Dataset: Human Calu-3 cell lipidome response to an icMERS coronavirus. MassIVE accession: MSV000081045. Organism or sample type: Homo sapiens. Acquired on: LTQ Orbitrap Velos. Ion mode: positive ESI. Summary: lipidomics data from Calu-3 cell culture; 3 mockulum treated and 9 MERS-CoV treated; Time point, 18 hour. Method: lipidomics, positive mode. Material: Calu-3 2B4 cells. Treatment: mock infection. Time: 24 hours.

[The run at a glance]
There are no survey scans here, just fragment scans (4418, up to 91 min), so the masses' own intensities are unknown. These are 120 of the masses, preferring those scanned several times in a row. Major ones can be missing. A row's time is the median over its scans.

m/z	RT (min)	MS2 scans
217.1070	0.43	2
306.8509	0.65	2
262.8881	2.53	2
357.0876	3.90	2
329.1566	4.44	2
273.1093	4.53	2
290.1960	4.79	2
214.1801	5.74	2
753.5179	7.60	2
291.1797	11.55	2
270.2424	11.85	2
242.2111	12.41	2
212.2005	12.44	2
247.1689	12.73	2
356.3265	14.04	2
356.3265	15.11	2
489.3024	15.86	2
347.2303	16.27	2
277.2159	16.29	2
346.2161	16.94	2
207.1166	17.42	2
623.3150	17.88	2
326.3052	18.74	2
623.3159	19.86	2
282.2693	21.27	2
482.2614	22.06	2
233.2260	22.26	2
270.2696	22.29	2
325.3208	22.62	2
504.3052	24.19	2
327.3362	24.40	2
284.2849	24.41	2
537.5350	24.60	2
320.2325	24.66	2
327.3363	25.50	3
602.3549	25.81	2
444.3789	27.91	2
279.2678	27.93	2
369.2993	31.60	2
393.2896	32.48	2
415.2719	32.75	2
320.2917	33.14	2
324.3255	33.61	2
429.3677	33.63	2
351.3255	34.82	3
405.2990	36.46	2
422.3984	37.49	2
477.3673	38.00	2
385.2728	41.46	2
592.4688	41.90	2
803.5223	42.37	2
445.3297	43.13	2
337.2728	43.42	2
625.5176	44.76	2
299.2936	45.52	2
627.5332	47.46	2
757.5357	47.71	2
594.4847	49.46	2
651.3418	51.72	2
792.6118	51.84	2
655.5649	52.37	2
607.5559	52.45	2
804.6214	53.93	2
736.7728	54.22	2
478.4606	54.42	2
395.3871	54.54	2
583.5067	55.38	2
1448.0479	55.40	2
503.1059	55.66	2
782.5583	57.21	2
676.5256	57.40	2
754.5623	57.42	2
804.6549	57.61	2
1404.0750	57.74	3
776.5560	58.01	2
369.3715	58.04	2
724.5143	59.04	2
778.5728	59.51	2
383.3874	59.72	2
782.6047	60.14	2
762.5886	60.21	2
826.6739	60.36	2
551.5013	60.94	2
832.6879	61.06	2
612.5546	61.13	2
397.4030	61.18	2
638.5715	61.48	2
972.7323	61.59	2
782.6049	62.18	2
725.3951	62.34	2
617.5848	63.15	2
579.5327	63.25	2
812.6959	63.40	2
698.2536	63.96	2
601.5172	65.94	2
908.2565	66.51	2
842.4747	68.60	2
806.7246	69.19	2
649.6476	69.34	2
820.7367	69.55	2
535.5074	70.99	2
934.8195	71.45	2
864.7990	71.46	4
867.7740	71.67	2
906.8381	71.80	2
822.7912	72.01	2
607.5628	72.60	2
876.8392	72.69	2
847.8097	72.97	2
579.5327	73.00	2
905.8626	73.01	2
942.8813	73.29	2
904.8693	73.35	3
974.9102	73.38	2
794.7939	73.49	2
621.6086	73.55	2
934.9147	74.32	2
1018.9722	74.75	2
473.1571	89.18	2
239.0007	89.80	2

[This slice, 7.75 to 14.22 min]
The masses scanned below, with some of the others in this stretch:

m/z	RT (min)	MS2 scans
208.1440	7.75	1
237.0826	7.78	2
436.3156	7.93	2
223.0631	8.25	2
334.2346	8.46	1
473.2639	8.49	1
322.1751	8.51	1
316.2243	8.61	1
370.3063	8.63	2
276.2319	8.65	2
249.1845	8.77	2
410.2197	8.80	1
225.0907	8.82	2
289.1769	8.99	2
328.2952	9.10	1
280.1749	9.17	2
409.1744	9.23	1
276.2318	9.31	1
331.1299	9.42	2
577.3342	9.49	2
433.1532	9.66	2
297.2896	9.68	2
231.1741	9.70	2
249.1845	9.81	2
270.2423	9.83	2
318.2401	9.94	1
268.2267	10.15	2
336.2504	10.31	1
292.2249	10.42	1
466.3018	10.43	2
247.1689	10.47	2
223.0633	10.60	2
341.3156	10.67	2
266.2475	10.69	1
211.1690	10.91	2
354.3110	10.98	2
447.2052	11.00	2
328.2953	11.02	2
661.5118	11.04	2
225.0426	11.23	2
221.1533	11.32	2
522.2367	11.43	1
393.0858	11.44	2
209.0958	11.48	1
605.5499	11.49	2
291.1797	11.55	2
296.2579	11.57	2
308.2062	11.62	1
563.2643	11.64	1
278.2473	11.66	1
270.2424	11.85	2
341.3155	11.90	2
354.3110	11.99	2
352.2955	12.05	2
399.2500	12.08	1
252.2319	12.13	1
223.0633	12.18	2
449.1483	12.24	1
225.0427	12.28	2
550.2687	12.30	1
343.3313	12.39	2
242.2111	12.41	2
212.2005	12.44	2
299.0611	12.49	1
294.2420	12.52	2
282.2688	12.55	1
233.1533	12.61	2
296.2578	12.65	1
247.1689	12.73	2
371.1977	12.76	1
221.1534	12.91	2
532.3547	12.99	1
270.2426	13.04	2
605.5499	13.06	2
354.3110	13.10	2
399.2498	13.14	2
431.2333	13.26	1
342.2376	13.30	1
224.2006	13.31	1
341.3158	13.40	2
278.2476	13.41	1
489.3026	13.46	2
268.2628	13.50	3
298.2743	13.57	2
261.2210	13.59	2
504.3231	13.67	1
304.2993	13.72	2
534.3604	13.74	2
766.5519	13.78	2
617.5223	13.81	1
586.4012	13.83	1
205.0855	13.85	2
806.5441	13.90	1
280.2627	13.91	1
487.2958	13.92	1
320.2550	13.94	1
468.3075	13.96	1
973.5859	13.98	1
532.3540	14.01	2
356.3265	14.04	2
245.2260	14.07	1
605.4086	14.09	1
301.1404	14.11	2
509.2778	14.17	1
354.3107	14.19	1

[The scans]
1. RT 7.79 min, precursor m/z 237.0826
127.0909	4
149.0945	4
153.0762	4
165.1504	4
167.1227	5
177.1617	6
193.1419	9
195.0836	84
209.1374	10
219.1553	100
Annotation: Reads as inorganic or metal-containing ion. This scan alone may not settle the call.

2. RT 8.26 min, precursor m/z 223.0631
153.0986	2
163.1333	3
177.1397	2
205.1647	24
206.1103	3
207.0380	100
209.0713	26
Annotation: Reads as siloxane background ion. This scan alone may not settle the call.

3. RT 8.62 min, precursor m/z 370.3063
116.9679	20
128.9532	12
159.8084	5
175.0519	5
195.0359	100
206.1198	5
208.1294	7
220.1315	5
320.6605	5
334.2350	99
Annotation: Best ion formula, uncertain: C20H40N3O3+. This scan alone may not settle the call. Much of the strong signal is not assigned to this ion.

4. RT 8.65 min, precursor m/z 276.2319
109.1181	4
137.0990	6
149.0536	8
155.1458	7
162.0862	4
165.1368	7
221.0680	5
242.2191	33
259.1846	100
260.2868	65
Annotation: Composition C18H30NO+; not identified further. This scan alone may not settle the call. Much of the strong signal is not assigned to this ion.

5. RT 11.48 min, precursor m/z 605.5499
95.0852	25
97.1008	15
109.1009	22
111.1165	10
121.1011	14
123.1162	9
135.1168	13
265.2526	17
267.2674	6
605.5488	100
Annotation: C39H73O4+; most likely C39H74O5 as [M+H-H2O]+. No structure assigned.
Peak formulas, by exact mass: 95.0852 C7H11+; 97.1008 C7H13+; 109.1009 C8H13+; 111.1165 C8H15+; 121.1011 C9H13+; 123.1162 C9H15+; 135.1168 C10H15+; 265.2526 C18H33O+; 267.2674 C18H35O+; 605.5488 precursor

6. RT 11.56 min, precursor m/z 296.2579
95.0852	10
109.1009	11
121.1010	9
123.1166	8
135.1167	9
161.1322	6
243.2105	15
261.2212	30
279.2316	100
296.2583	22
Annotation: Composition C18H34NO2+; not identified further.
Peak formulas, by exact mass: 95.0852 C7H11+; 109.1009 C8H13+; 121.1010 C9H13+; 123.1166 C9H15+; 135.1167 C10H15+; 161.1322 C12H17+; 243.2105 C18H27+; 261.2212 C18H29O+; 279.2316 C18H31O2+; 296.2583 precursor

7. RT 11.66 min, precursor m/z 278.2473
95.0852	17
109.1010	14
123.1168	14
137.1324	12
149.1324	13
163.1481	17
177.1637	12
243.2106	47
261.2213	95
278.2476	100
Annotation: Composition C18H32NO+; not identified further.
Peak formulas, by exact mass: 95.0852 C7H11+; 109.1010 C8H13+; 123.1168 C9H15+; 137.1324 C10H17+; 149.1324 C11H17+; 163.1481 C12H19+; 177.1637 C13H21+; 243.2106 C18H27+; 261.2213 C18H29O+; 278.2476 precursor

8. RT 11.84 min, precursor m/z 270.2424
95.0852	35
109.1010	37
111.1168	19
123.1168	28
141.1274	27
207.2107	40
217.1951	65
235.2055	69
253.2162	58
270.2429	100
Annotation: Composition C16H32NO2+; not identified further.
Peak formulas, by exact mass: 95.0852 C7H11+; 109.1010 C8H13+; 111.1168 C8H15+; 123.1168 C9H15+; 141.1274 C9H17O+; 207.2107 C15H27+; 217.1951 C16H25+; 235.2055 C16H27O+; 253.2162 C16H29O2+; 270.2429 precursor

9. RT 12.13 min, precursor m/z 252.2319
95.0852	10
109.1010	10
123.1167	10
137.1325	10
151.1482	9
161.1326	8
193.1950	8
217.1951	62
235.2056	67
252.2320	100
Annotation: Composition C16H30NO+; not identified further. Class: Fatty Acyls.
Peak formulas, by exact mass: 95.0852 C7H11+; 109.1010 C8H13+; 123.1167 C9H15+; 137.1325 C10H17+; 151.1482 C11H19+; 193.1950 C14H25+; 217.1951 C16H25+; 235.2056 C16H27O+; 252.2320 precursor

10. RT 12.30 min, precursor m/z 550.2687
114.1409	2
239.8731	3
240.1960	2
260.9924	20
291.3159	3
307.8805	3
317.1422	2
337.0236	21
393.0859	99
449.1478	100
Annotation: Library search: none. No formula scored well.

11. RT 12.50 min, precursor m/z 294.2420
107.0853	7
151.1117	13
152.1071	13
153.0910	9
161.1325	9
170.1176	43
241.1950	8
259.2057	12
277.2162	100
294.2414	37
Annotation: Composition C18H32NO2+; not identified further.
Peak formulas, by exact mass: 107.0853 C8H11+; 151.1117 C10H15O+; 152.1071 C9H14NO+; 153.0910 C9H13O2+; 161.1325 C12H17+; 170.1176 C9H16NO2+; 241.1950 C18H25+; 259.2057 C18H27O+; 277.2162 C18H29O2+; 294.2414 precursor

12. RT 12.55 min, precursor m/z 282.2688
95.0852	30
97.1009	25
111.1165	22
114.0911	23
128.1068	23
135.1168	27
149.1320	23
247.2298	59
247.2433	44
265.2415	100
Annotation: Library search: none. No formula scored well. Precursor loses NH3 to 265.2415.

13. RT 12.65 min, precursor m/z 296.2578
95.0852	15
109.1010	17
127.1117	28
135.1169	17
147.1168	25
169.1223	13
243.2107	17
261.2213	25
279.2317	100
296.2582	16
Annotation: Composition C18H34NO2+; not identified further.
Peak formulas, by exact mass: 95.0852 C7H11+; 109.1010 C8H13+; 127.1117 C8H15O+; 135.1169 C10H15+; 147.1168 C11H15+; 169.1223 C10H17O2+; 243.2107 C18H27+; 261.2213 C18H29O+; 279.2317 C18H31O2+; 296.2582 precursor

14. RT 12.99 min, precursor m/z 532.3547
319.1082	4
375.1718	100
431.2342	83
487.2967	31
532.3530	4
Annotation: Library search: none. Ranked ion formulas (unconfirmed): C31H51NO4P+, score 0.75. The first would be C31H50NO4P as [M+H]+. Assuming C31H51NO4P+: fragment formulas: 487.2967 C29H44O4P+, 431.2342 C25H36O4P+, 375.1718 C21H28O4P+, 319.1082 C17H20O4P+. Precursor loses C2H7N to 487.2967.

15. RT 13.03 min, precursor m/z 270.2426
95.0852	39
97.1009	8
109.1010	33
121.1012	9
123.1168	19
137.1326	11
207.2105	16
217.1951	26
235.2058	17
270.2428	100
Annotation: Composition C16H32NO2+; not identified further.
Peak formulas, by exact mass: 95.0852 C7H11+; 97.1009 C7H13+; 109.1010 C8H13+; 121.1012 C9H13+; 123.1168 C9H15+; 137.1326 C10H17+; 207.2105 C15H27+; 217.1951 C16H25+; 235.2058 C16H27O+; 270.2428 precursor

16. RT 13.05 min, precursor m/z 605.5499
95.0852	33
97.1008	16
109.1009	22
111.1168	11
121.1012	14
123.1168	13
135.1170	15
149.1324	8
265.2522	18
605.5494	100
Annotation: C39H73O4+; most likely C39H74O5 as [M+H-H2O]+. No structure assigned.
Peak formulas, by exact mass: 95.0852 C7H11+; 97.1008 C7H13+; 109.1009 C8H13+; 111.1168 C8H15+; 121.1012 C9H13+; 123.1168 C9H15+; 135.1170 C10H15+; 149.1324 C11H17+; 265.2522 C18H33O+; 605.5494 precursor

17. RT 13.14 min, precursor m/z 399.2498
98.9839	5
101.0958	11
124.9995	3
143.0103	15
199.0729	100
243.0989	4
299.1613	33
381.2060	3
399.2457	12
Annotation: Putatively Tri(butoxyethyl)phosphate (C18H39O7P, [M+H]+): C(C)CCOCCOP(=O)(OCCOCCCC)OCCOCCCC.
Peak formulas, by exact mass: 98.9839 H4O4P+; 101.0958 C6H13O+; 124.9995 C2H6O4P+; 143.0103 C2H8O5P+; 199.0729 C6H16O5P+; 243.0989 C8H20O6P+; 299.1613 C12H28O6P+; 399.2457 precursor

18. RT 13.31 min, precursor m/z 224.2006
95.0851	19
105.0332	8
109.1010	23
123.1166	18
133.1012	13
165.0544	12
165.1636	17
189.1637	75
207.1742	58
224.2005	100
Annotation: A weak lead: FA 14:2 amide, C14H25NO, [M+H]+.
Peak formulas, by exact mass: 95.0851 C7H11+; 109.1010 C8H13+; 123.1166 C9H15+; 165.1636 C12H21+; 189.1637 C14H21+; 207.1742 C14H23O+; 224.2005 precursor

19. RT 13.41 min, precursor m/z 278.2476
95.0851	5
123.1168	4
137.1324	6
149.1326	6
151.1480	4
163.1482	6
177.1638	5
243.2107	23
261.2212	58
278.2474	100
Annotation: Composition C18H32NO+; not identified further.
Peak formulas, by exact mass: 95.0851 C7H11+; 123.1168 C9H15+; 137.1324 C10H17+; 149.1326 C11H17+; 151.1480 C11H19+; 163.1482 C12H19+; 177.1638 C13H21+; 243.2107 C18H27+; 261.2212 C18H29O+; 278.2474 precursor

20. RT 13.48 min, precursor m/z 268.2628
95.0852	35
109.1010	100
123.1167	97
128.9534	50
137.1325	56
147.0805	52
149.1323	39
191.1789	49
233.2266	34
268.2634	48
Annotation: C17H34NO+; most likely C17H30O as [M+NH4]+. No structure assigned.
Candidates for C17H30O [M+NH4]+, with the chance of each: 12% CC(=O)CC1C(C)CCC2C(C)(C)CCCC12C (in silico); 88% other
Peak formulas, by exact mass: 95.0852 C7H11+; 109.1010 C8H13+; 123.1167 C9H15+; 137.1325 C10H17+; 191.1789 C14H23+; 233.2266 C17H29+; 268.2634 precursor

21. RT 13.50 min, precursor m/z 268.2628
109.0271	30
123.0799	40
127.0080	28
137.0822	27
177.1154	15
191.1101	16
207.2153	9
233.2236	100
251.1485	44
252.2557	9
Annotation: Best ion formula, uncertain: C17H34NO+.

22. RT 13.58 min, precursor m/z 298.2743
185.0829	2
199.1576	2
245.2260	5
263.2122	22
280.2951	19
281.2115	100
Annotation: Best ion formula, uncertain: C18H36NO2+. Much of the strong signal is not assigned to this ion.

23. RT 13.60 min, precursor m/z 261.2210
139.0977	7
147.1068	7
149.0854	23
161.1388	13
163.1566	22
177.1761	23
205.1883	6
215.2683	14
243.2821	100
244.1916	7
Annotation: Composition C18H29O+; not identified further. This scan alone may not settle the call. Much of the strong signal is not assigned to this ion.

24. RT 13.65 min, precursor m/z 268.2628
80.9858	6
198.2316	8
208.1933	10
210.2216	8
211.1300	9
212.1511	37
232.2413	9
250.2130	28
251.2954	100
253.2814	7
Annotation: Composition C17H34NO+; not identified further. This scan alone may not settle the call. Much of the strong signal is not assigned to this ion.

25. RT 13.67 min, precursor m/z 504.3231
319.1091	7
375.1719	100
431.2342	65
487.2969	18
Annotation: Best ion formula, uncertain: C29H47NO4P+.
Candidates for C29H43O4P [M+NH4]+, with the chance of each: 47% CC(C)(C)c1cc2c(c(C(C)(C)C)c1)OP(=O)(O)Oc1c(cc(C(C)(C)C)cc1C(C)(C)C)C2; 53% other
Peak formulas, by exact mass: 319.1091 C17H20O4P+; 375.1719 C21H28O4P+; 431.2342 C25H36O4P+; 487.2969 C29H44O4P+

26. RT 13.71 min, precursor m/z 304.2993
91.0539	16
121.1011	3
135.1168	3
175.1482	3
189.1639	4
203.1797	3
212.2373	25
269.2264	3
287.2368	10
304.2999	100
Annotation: Tentatively Benzododecinium, CCCCCCCCCCCC[N+](C)(C)Cc1ccccc1 or a related isomer (C21H38N, [M]+).
Candidates for C21H38N [M]+, with the chance of each: 34% Benzododecinium, CCCCCCCCCCCC[N+](C)(C)Cc1ccccc1; 66% other
Peak formulas, by exact mass: 91.0539 C7H7+; 121.1011 C9H13+; 135.1168 C10H15+; 175.1482 C13H19+; 189.1639 C14H21+; 203.1797 C15H23+; 212.2373 C14H30N+; 304.2999 precursor

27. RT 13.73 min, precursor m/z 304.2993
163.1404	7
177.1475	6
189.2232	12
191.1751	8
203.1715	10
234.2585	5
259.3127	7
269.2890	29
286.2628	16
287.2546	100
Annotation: Composition C21H38N+; not identified further. This scan alone may not settle the call. Much of the strong signal is not assigned to this ion.

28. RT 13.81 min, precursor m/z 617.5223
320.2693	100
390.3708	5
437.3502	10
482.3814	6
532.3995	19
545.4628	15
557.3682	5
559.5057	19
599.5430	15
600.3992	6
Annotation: Best ion formula, uncertain: C36H70N2NaO4+. This ion alone may not settle the call.
Peak formulas, by exact mass: 390.3708 C24H49NNaO+; 437.3502 C26H47NO4+•; 545.4628 C32H62N2NaO3+; 559.5057 C35H68NaO3+

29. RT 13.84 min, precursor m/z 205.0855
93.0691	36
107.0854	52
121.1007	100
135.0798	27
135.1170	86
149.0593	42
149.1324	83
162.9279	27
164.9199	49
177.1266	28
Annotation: Composition C12H13O3+; not identified further. This scan alone may not settle the call.

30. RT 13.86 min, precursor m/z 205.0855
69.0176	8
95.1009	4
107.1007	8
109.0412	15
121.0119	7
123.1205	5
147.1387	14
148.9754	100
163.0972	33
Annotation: Best ion formula, uncertain: C12H13O3+. This scan alone may not settle the call. Much of the strong signal is not assigned to this ion.

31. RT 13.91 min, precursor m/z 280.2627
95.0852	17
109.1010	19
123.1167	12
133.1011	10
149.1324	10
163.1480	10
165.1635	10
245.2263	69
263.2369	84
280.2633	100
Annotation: A weak lead: FA 18:2 amide, C18H33NO, [M+H]+.
Peak formulas, by exact mass: 95.0852 C7H11+; 109.1010 C8H13+; 123.1167 C9H15+; 133.1011 C10H13+; 149.1324 C11H17+; 163.1480 C12H19+; 165.1635 C12H21+; 245.2263 C18H29+; 263.2369 C18H31O+; 280.2633 precursor

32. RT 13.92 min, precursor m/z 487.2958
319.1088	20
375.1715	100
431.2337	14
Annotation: Tentatively CC(C)(C)c1cc2c(c(C(C)(C)C)c1)OP(=O)(O)Oc1c(cc(C(C)(C)C)cc1C(C)(C)C)C2 (C29H43O4P, [M+H]+).
Candidates for C29H43O4P [M+H]+, with the chance of each: 54% CC(C)(C)c1cc2c(c(C(C)(C)C)c1)OP(=O)(O)Oc1c(cc(C(C)(C)C)cc1C(C)(C)C)C2; 4% CC(C)(C)c1ccc2c(C(C)(C)C)c1Cc1c(C(C)(C)C)ccc(c1C(C)(C)C)OP(=O)(O)O2; 4% COP1(=O)Oc2c(cc(C(C)(C)C)cc2C(C)(C)C)-c2cc(C(C)(C)C)cc(C(C)(C)C)c2O1; 4% CC(C)(C)c1cc2c(c(C(C)(C)C)c1)Cc1c(cc(C(C)(C)C)cc1C(C)(C)C)OP(=O)(O)O2; 34% other
Peak formulas, by exact mass: 319.1088 C17H20O4P+; 375.1715 C21H28O4P+; 431.2337 C25H36O4P+

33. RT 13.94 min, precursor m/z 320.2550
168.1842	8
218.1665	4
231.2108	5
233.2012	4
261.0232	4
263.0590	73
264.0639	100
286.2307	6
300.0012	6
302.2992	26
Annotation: Composition C18H35NNaO2+; not identified further. This ion alone may not settle the call. Much of the strong signal is not assigned to this ion.

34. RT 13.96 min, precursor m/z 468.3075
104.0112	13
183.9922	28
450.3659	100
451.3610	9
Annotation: Best ion formula, uncertain: C22H47NO7P+. Much of the strong signal is not assigned to this ion.

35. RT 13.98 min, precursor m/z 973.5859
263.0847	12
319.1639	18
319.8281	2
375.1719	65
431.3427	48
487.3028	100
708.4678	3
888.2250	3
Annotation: Best ion formula, uncertain: C58H87O8P2+. This scan alone may not settle the call.
Peak formulas, by exact mass: 263.0847 C21H11+; 375.1719 C21H28O4P+

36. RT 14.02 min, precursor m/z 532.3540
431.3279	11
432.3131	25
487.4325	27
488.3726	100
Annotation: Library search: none. Ranked ion formulas (unconfirmed): C31H51NO4P+, score 0.72. The first would be C31H50NO4P as [M+H]+.

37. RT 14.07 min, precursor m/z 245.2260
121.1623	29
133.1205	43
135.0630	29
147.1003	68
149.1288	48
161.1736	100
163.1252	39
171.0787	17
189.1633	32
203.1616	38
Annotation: Composition C18H29+; not identified further. This scan alone may not settle the call. Much of the strong signal is not assigned to this ion.

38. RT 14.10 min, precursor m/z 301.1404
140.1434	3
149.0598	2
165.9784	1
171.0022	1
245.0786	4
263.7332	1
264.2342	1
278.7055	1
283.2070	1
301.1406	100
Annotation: Tentatively Dibutyl phthalate, CCCCOC(=O)c1ccccc1C(=O)OCCCC or a related isomer (C16H22O4, [M+Na]+).

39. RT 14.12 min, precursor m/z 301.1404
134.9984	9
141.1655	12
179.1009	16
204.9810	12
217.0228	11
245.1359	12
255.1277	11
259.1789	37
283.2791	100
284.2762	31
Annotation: Best ion formula, uncertain: C16H22NaO4+. This scan alone may not settle the call. Much of the strong signal is not assigned to this ion.

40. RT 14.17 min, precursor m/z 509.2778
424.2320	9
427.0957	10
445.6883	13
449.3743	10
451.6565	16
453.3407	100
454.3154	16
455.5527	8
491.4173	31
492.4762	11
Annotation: Composition C29H43NaO4P+; not identified further. This ion alone may not settle the call. Much of the strong signal is not assigned to this ion.

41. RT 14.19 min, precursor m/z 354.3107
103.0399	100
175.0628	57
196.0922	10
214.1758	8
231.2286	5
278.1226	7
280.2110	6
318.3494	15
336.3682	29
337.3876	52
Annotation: Reads as siloxane background ion. This scan alone may not settle the call.

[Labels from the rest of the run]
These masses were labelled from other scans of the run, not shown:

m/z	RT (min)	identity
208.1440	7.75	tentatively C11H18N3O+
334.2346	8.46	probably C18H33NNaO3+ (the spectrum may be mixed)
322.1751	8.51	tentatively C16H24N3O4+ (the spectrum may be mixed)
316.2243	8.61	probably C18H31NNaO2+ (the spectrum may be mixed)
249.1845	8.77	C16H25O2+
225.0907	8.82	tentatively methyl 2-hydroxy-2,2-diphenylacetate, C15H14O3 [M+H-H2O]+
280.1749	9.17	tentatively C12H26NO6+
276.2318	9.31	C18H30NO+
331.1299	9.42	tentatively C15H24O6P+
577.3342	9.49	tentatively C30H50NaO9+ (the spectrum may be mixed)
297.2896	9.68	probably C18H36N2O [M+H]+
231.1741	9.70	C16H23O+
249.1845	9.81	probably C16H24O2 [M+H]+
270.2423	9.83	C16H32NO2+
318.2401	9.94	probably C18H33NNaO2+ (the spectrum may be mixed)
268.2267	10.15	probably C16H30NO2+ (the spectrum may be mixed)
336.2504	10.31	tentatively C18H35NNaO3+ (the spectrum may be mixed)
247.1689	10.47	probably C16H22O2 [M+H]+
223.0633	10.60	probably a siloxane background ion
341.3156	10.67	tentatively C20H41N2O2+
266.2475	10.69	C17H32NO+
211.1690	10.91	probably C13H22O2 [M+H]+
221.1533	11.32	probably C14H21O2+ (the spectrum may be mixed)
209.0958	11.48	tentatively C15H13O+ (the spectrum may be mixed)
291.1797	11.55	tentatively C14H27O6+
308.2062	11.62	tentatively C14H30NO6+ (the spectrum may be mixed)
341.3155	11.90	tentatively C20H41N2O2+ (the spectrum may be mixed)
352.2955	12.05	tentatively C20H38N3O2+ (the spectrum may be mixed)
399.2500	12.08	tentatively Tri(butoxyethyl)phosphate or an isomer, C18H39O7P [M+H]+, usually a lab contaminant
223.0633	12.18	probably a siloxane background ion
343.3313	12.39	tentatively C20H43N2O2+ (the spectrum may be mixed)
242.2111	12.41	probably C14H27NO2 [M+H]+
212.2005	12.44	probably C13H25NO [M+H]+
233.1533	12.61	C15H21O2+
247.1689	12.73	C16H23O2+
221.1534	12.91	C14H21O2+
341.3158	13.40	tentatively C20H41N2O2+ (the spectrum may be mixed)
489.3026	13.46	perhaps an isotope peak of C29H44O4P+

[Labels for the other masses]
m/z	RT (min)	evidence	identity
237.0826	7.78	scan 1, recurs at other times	probably an inorganic or metal-containing ion (perhaps background, or a peak's tail)
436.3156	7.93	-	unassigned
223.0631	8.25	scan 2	probably a siloxane background ion
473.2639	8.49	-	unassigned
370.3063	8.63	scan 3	tentatively C20H40N3O3+ (the spectrum may be mixed)
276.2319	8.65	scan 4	probably C18H30NO+ (the spectrum may be mixed)
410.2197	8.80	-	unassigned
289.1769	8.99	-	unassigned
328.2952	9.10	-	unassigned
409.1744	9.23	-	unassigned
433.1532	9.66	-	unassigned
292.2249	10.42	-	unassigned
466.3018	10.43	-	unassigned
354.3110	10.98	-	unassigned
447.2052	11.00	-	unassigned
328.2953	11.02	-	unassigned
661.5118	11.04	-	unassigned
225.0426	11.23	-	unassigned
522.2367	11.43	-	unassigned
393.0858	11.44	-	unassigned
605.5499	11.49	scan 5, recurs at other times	probably C39H74O5 [M+H-H2O]+ (perhaps background, or a peak's tail)
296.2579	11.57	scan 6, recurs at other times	C18H34NO2+ (perhaps background, or a peak's tail)
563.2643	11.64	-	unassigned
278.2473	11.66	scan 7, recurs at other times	C18H32NO+ (perhaps background, or a peak's tail)
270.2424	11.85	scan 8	C16H32NO2+
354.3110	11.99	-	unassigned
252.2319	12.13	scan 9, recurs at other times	C16H30NO+ (perhaps background, or a peak's tail)
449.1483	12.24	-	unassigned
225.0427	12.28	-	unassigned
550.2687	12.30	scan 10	unassigned
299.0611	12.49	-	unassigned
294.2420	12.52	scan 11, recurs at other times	C18H32NO2+ (perhaps background, or a peak's tail)
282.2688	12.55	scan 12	unassigned
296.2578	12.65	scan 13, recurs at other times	C18H34NO2+ (perhaps background, or a peak's tail)
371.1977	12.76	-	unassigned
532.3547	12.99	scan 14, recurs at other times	unassigned (perhaps background, or a peak's tail)
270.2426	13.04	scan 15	C16H32NO2+
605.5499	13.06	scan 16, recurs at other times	probably C39H74O5 [M+H-H2O]+ (perhaps background, or a peak's tail)
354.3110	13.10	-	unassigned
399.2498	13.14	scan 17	putatively Tri(butoxyethyl)phosphate, C18H39O7P [M+H]+, usually a lab contaminant
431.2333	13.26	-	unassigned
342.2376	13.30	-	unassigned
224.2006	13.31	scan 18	tentatively FA 14:2 amide, C14H25NO [M+H]+
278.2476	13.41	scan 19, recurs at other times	C18H32NO+ (perhaps background, or a peak's tail)
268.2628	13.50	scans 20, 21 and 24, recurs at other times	probably C17H30O [M+NH4]+ (perhaps background, or a peak's tail)
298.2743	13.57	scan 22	tentatively C18H36NO2+ (the spectrum may be mixed)
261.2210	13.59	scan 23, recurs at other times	probably C18H29O+ (the spectrum may be mixed) (perhaps background, or a peak's tail)
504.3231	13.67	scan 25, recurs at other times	tentatively C29H47NO4P+ (perhaps background, or a peak's tail)
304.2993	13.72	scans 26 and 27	tentatively Benzododecinium or an isomer, C21H38N [M]+, usually a lab contaminant
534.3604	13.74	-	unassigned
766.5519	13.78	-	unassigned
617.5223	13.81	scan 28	tentatively C36H70N2NaO4+
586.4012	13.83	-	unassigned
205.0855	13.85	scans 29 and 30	probably C12H13O3+
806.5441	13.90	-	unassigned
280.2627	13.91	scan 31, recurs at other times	tentatively FA 18:2 amide, C18H33NO [M+H]+ (perhaps background, or a peak's tail)
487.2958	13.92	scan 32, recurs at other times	tentatively CC(C)(C)c1cc2c(c(C(C)(C)C)c1)OP(=O)(O)Oc1c(cc(C(C)(C)C)cc1C(C)(C)C)C2, C29H43O4P [M+H]+, usually a lab contaminant (perhaps background, or a peak's tail)
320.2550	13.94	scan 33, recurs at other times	probably C18H35NNaO2+ (the spectrum may be mixed) (perhaps background, or a peak's tail)
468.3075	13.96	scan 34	tentatively C22H47NO7P+ (the spectrum may be mixed)
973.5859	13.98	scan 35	tentatively C58H87O8P2+
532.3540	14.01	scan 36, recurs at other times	unassigned (perhaps background, or a peak's tail)
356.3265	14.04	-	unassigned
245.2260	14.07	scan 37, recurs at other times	probably C18H29+ (the spectrum may be mixed) (perhaps background, or a peak's tail)
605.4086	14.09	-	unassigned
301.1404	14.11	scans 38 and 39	tentatively Dibutyl phthalate or an isomer, C16H22O4 [M+Na]+, usually a lab contaminant
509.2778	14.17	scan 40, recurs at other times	probably C29H43NaO4P+ (the spectrum may be mixed) (perhaps background, or a peak's tail)
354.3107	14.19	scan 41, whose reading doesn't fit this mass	unassigned